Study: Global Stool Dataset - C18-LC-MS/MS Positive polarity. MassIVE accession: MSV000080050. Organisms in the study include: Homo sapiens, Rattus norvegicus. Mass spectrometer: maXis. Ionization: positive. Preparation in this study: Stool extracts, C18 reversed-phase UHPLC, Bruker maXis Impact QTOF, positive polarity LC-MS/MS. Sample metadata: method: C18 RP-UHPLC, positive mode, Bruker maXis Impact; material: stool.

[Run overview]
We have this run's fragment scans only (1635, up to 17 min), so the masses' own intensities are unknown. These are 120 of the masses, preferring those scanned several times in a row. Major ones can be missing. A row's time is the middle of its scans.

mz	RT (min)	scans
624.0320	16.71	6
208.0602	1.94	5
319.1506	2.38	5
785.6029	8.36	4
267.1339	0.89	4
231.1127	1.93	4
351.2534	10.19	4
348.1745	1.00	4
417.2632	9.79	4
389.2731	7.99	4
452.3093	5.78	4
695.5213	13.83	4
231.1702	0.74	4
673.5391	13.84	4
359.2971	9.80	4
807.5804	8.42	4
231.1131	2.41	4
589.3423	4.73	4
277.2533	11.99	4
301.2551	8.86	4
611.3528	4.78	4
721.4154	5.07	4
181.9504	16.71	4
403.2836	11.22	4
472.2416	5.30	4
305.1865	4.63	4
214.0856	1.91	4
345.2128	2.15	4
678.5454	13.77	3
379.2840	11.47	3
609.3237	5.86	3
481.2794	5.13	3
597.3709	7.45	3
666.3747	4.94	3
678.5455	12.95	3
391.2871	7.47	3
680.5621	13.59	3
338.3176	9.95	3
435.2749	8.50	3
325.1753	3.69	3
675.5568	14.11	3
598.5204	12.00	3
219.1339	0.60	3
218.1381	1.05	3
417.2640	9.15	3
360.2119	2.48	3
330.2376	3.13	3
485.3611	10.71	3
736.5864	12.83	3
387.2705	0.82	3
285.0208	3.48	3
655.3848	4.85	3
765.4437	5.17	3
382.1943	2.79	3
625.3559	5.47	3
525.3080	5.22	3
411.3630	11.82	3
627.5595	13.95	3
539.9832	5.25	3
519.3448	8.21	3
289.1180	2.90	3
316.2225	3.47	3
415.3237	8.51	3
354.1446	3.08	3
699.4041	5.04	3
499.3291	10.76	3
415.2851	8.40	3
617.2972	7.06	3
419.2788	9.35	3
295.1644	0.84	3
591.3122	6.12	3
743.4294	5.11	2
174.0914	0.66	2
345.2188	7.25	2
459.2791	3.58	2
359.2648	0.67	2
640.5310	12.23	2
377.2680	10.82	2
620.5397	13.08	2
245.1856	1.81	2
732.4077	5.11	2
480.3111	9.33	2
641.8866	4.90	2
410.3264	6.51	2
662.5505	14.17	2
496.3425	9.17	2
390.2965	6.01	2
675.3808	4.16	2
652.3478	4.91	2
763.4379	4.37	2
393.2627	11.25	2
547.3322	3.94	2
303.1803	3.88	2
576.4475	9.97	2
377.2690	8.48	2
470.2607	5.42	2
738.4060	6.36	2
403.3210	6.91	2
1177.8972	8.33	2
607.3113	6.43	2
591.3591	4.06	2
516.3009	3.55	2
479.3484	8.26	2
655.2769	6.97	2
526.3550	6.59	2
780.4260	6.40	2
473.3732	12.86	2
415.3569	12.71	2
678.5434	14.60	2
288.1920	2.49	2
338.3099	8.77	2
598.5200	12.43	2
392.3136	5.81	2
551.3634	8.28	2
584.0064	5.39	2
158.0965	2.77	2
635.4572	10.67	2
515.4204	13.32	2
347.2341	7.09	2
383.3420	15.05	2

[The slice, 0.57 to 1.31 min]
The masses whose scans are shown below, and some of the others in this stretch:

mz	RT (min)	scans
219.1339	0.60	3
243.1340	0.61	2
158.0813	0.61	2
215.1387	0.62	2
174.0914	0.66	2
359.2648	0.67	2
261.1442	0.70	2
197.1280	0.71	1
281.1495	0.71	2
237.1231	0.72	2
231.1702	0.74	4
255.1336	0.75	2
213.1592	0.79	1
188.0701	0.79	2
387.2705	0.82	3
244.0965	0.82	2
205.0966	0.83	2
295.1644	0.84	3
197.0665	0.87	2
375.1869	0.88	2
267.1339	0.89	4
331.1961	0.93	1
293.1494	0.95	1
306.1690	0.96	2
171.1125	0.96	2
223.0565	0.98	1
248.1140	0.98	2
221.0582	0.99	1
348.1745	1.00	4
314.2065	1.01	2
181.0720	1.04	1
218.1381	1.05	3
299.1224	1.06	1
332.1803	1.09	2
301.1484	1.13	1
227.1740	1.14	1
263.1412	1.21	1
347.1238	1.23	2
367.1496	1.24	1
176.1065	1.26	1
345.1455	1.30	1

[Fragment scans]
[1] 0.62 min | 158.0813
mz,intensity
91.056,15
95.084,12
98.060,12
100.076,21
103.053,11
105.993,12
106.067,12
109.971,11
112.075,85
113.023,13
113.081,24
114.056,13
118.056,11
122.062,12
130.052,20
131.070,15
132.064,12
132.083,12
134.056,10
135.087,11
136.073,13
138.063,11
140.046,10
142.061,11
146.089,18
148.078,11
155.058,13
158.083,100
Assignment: Best ion formula, uncertain: C7H12NO3+.

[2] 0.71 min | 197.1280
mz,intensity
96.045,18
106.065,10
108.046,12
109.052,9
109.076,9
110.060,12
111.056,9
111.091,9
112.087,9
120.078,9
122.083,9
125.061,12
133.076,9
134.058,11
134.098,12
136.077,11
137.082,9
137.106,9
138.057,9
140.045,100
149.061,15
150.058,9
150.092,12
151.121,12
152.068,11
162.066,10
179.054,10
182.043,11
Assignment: Composition C10H17N2O2+; not identified further. A better scan would help confirm this. Much of the strong signal is not assigned to this ion.

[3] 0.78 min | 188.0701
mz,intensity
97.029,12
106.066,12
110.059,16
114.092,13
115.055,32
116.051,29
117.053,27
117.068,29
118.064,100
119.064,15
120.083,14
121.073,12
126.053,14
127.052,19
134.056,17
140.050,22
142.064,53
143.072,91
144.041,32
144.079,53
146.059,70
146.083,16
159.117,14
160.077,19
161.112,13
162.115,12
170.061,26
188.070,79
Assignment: Best ion formula, uncertain: C11H10NO2+.

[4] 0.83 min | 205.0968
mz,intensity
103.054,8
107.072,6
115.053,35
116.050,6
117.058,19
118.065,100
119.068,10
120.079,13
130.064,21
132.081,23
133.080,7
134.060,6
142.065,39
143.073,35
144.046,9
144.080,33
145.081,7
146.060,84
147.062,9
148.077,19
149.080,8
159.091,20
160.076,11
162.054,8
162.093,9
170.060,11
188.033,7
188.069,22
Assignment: Formula C11H12N2O2, ion [M+H]+. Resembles Tryptophan (NC(Cc1c[nH]c2ccccc12)C(=O)O) but not peak for peak; possibly an isomer.
Annotated peaks:
170.060 C11H8NO+ loss of H2O + NH3
159.091 C10H11N2+ loss of CH2O2
146.060 C9H8NO+ loss of C2H5NO
144.080 C10H10N+ loss of CH3NO2
142.065 C10H8N+ loss of CH5NO2
132.081 C9H10N+ loss of C2H3NO2
130.064 C9H8N+ loss of C2H5NO2
118.065 C8H8N+ loss of C3H5NO2
115.053 C9H7+ loss of C2H6N2O2

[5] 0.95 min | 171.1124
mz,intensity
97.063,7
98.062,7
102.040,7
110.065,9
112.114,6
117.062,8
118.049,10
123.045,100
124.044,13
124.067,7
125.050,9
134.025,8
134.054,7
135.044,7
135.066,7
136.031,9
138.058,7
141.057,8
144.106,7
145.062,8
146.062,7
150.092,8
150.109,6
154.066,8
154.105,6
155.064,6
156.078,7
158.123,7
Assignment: Best ion formula, uncertain: C8H15N2O2+. A better scan would help confirm this. Much of the strong signal is not assigned to this ion.

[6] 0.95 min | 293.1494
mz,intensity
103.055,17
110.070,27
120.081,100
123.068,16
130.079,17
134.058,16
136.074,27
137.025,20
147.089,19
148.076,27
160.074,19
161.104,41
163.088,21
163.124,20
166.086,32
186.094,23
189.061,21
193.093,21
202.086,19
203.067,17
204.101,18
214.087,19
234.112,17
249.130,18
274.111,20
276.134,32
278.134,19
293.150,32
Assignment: Precursor loses C3H9NO2 to 202.086, C5H8O4 to 161.104, C6H10O4 to 147.089. No confident formula. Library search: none.

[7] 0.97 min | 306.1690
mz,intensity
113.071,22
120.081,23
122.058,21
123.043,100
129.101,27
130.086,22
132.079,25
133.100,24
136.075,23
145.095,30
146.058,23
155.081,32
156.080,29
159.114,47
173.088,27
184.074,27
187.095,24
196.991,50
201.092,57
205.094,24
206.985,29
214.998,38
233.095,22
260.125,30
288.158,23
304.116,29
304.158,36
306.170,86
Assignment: Precursor loses H2O to 288.158, C2H6O to 260.125. No confident formula. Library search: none.

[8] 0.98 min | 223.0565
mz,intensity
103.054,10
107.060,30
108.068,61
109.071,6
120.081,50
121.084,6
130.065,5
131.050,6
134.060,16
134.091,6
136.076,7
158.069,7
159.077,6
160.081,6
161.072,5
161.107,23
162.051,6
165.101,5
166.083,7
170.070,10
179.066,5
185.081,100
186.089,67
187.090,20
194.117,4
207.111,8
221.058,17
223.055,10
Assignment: Best ion formula, uncertain: C10H10ClN4+. What was isolated is the M+2 isotope of that ion.

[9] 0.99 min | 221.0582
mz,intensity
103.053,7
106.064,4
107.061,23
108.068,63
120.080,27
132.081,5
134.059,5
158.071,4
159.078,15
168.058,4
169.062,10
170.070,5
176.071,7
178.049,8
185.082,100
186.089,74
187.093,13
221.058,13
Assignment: Likely formula C10H9ClN4 ([M+H]+, ion C10H10ClN4+).
Annotated peaks:
221.058 C10H10ClN4+ precursor
185.082 C10H9N4+ loss of HCl
158.071 C9H8N3+ loss of CH2ClN
132.081 C9H10N+ loss of CClN3
120.080 C8H10N+ loss of C2ClN3
107.061 C6H7N2+ loss of C4H3ClN2
106.064 C7H8N+ loss of C3H2ClN3
103.053 C8H7+ loss of C2H3ClN4
Structure candidates for C10H9ClN4 [M+H]+, most likely first:
4-N-(6-chloropyridazin-3-yl)benzene-1,4-diamine, Nc1ccc(Nc2ccc(Cl)nn2)cc1 (0.11)
Nc1ccc(Nc2nccc(Cl)n2)cc1 (in silico) (0.05)
none of these (0.84)

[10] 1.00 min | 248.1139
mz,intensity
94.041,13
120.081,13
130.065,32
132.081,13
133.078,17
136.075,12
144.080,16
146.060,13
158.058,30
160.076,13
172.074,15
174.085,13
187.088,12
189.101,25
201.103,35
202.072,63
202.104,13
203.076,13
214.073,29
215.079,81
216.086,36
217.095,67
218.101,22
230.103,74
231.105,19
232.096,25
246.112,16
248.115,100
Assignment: Best ion formula, uncertain: C11H14N5O2+. A better scan would help confirm this.
Annotated peaks:
230.103 C11H12N5O+ loss of H2O
214.073 C10H8N5O+
202.072 C9H8N5O+ loss of C2H6O
146.060 C9H8NO+ loss of C2H6N4O
136.075 C8H10NO+ loss of C3H4N4O
133.078 C8H9N2+ loss of C3H5N3O2
132.081 C9H10N+ loss of C2H4N4O2
130.065 C9H8N+ loss of C2H6N4O2
120.081 C8H10N+ loss of C3H4N4O2
94.041 C4H4N3+ loss of C7H10N2O2
Structure candidates for C11H13N5O2 [M+H]+, most likely first:
CC(CO)c1cn2c3nc[nH]c3c(=O)n(C)c2n1 (in silico) (0.11)
none of these (0.89)

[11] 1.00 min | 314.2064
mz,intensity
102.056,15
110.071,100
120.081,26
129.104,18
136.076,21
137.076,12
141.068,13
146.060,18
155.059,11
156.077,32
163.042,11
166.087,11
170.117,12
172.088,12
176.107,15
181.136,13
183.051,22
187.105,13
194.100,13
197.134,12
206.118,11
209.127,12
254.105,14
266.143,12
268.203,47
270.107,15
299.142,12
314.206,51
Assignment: Precursor loses CH2O2 to 268.203. Low-mass fragments fit 102.056 C4H8NO2+. Ranked ion formulas (unconfirmed): C15H28N3O4+, score 0.10. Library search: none.

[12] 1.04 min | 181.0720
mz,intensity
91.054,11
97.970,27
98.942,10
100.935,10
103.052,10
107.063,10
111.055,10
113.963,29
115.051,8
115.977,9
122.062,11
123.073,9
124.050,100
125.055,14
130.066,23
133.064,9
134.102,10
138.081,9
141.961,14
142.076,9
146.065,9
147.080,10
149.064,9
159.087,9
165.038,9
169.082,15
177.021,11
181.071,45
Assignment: Composition C7H9N4O2+; not identified further. A better scan would help confirm this. Much of the strong signal is not assigned to this ion.

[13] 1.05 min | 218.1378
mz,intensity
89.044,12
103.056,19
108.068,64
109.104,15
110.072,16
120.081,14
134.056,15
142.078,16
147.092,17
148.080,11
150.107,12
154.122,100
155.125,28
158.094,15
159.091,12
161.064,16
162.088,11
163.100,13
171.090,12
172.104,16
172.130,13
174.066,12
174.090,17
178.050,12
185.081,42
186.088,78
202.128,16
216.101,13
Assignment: Best ion formula, uncertain: C10H20NO4+. A better scan would help confirm this.
Annotated peaks:
154.122 C9H16NO+ loss of CH2O2 + H2O
120.081 C8H10N+
108.068 C3H10NO3+ loss of C7H10O
103.056 C8H7+

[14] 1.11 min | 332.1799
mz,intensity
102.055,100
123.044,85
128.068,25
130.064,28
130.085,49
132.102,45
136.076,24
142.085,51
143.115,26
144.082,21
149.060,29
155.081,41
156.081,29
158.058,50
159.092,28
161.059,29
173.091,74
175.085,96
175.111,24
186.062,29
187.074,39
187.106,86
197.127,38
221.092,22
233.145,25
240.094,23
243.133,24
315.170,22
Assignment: Best ion formula, uncertain: C14H26N3O6+. A better scan would help confirm this.
Annotated peaks:
243.133 C11H19N2O4+ loss of C3H7NO2
221.092 C11H13N2O3+
197.127 C10H17N2O2+ loss of C4H9NO4
173.091 C7H13N2O3+ loss of C7H13NO3
161.059 C10H9O2+
159.092 C10H11N2+
158.058 C5H8N3O3+ loss of C9H18O3
156.081 C11H10N+
155.081 C7H11N2O2+ loss of C7H15NO4
149.060 C9H9O2+
144.082 C10H10N+
142.085 C7H12NO2+ loss of C7H14N2O4
136.076 C8H10NO+ loss of C6H16N2O5
132.102 C6H14NO2+
130.064 C9H8N+
123.044 C7H7O2+
102.055 C4H8NO2+

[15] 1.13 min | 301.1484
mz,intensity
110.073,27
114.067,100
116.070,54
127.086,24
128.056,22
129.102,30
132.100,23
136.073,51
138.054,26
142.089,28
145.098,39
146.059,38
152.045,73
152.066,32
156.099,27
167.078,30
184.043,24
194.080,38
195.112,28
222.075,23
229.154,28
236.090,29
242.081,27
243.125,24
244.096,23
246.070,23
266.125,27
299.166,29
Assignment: Low-mass fragments fit 116.070 C5H10NO2+. No confident formula. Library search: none.

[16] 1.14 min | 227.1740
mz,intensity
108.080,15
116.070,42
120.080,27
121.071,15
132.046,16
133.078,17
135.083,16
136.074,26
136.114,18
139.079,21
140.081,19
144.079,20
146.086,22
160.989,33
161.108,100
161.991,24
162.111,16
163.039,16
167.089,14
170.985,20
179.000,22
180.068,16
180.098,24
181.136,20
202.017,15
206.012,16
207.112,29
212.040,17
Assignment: Best ion formula, uncertain: C12H23N2O2+. A better scan would help confirm this. Much of the strong signal is not assigned to this ion.

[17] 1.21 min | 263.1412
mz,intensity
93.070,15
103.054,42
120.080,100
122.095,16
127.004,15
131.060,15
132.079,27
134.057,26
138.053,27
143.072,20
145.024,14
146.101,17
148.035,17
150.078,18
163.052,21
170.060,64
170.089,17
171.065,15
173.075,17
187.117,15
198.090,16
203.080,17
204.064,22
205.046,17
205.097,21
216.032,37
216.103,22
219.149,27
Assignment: Likely formula C14H18N2O3 ([M+H]+, ion C14H19N2O3+). A better scan would help confirm this.
Annotated peaks:
219.149 C13H19N2O+ loss of CO2
216.103 C13H14NO2+ loss of CH5NO
205.097 C11H13N2O2+ loss of C3H6O
204.064 C11H10NO3+ loss of C3H9N
203.080 C11H11N2O2+ loss of C3H8O
170.060 C11H8NO+
163.052 C8H7N2O2+ loss of C6H12O
143.072 C7H11O3+ loss of C7H8N2
131.060 C8H7N2+ loss of C6H12O3
122.095 C8H12N+ loss of C6H7NO3
120.080 C8H10N+ loss of C6H9NO3
103.054 C8H7+ loss of C6H12N2O3
93.070 C7H9+ loss of C7H10N2O3
Structure candidates for C14H18N2O3 [M+H]+, most likely first:
NC(Cc1c[nH]c2ccccc12)C(=O)OCCCO (in silico) (0.16)
2-methoxyethyl (2S)-2-amino-3-(1H-indol-3-yl)propanoate, COCCOC(=O)C(N)Cc1c[nH]c2ccccc12 (0.07)
none of these (0.77)

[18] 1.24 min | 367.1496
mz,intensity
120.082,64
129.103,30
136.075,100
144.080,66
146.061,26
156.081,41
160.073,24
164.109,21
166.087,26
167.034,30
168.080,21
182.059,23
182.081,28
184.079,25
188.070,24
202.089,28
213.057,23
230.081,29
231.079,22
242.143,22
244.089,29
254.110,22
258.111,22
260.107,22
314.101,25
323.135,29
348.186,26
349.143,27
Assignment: [M+H]+ of C17H22N2O7; a weak lead is 1-beta-D-Glucopyranosyl-L-tryptophan, NC(Cc1cn(C2OC(CO)C(O)C(O)C2O)c2ccccc12)C(=O)O or something close to it. A better scan would help confirm this.
Annotated peaks:
349.143 C17H21N2O6+ loss of H2O
314.101 C17H16NO5+ loss of 2 H2O + NH3
231.079 C12H11N2O3+ loss of C5H12O4
230.081 C13H12NO3+ loss of C4H11NO4
202.089 C12H12NO2+ loss of C5H11NO5
188.070 C11H10NO2+ loss of C6H13NO5
184.079 C12H10NO+ loss of C5H13NO6
182.081 C9H12NO3+ loss of C8H11NO4
182.059 C12H8NO+
168.080 C12H10N+ loss of C5H13NO7
167.034 C8H7O4+
166.087 C9H12NO2+
164.109 C10H14NO+
156.081 C11H10N+
146.061 C9H8NO+
144.080 C10H10N+
136.075 C8H10NO+
129.103 C6H13N2O+
120.082 C8H10N+
Structure candidates for C17H22N2O7 [M+H]+, most likely first:
1-beta-D-Glucopyranosyl-L-tryptophan, NC(Cc1cn(C2OC(CO)C(O)C(O)C2O)c2ccccc12)C(=O)O (0.30)
none of these (0.70)

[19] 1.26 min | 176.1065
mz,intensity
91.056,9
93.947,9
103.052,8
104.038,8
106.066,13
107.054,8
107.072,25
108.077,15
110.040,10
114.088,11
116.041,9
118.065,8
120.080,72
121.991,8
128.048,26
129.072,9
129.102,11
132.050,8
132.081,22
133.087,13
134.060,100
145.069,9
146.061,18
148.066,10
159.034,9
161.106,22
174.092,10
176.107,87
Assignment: Best ion formula, uncertain: C11H14NO+.
Annotated peaks:
176.107 C11H14NO+ precursor
146.061 C9H8NO+ loss of C2H6
134.060 C8H8NO+ loss of C3H6
132.081 C9H10N+ loss of C2H4O
129.072 C10H9+ loss of CH5NO
120.080 C8H10N+ loss of C3H4O
118.065 C8H8N+ loss of C3H6O
106.066 C7H8N+ loss of C4H6O
91.056 C7H7+ loss of C4H7NO

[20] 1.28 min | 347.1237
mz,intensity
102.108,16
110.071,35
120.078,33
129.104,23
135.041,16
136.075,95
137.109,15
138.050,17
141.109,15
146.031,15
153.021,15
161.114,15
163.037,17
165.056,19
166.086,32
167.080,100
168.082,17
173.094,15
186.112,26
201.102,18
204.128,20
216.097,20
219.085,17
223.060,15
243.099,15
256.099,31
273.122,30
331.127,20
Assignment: Precursor loses C2H2O3 to 273.122. Low-mass fragments fit 137.109 C8H13N2+. No confident formula. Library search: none.

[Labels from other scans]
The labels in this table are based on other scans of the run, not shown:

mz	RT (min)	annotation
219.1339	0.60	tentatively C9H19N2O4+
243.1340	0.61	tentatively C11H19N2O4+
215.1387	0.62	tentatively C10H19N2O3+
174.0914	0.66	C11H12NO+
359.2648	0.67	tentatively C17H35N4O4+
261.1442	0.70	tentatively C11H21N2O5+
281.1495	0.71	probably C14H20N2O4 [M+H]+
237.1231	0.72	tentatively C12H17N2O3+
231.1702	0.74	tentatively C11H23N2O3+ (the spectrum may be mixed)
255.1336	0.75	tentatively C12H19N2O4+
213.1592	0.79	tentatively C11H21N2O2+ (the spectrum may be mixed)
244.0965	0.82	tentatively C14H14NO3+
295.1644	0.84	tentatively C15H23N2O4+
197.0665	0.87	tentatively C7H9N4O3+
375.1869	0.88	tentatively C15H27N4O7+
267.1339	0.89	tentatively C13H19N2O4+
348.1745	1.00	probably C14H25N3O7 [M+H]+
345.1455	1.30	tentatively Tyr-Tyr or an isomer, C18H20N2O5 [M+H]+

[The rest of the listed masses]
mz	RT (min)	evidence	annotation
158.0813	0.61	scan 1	tentatively C7H12NO3+
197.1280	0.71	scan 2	probably C10H17N2O2+ (the spectrum may be mixed)
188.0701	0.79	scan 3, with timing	probably [M+H-NH3]+ of the molecule that gives 205.0966 (tentatively Tryptophan or an isomer)
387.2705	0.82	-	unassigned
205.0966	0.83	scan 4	tentatively Tryptophan or an isomer, C11H12N2O2 [M+H]+
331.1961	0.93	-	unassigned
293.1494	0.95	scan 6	unassigned
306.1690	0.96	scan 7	unassigned
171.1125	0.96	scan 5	tentatively C8H15N2O2+ (the spectrum may be mixed)
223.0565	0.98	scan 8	perhaps an isotope peak of C10H10ClN4+
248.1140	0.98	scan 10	tentatively C11H14N5O2+
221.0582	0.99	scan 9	probably C10H9ClN4 [M+H]+
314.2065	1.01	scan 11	unassigned
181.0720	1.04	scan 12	probably C7H9N4O2+ (the spectrum may be mixed)
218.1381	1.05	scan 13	tentatively C10H20NO4+
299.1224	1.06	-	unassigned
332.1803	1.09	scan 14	tentatively C14H26N3O6+
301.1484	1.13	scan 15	unassigned
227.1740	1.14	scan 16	tentatively C12H23N2O2+ (the spectrum may be mixed)
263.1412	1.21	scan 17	probably C14H18N2O3 [M+H]+
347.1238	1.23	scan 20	unassigned
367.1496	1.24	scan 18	tentatively 1-beta-D-Glucopyranosyl-L-tryptophan or an isomer, C17H22N2O7 [M+H]+
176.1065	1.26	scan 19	tentatively C11H14NO+

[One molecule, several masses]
- At 0.83 min, 2 masses probably come from one molecule, tentatively Tryptophan or an isomer (C11H12N2O2): 205.0966 [M+H]+ and 188.0701 [M+H-NH3]+.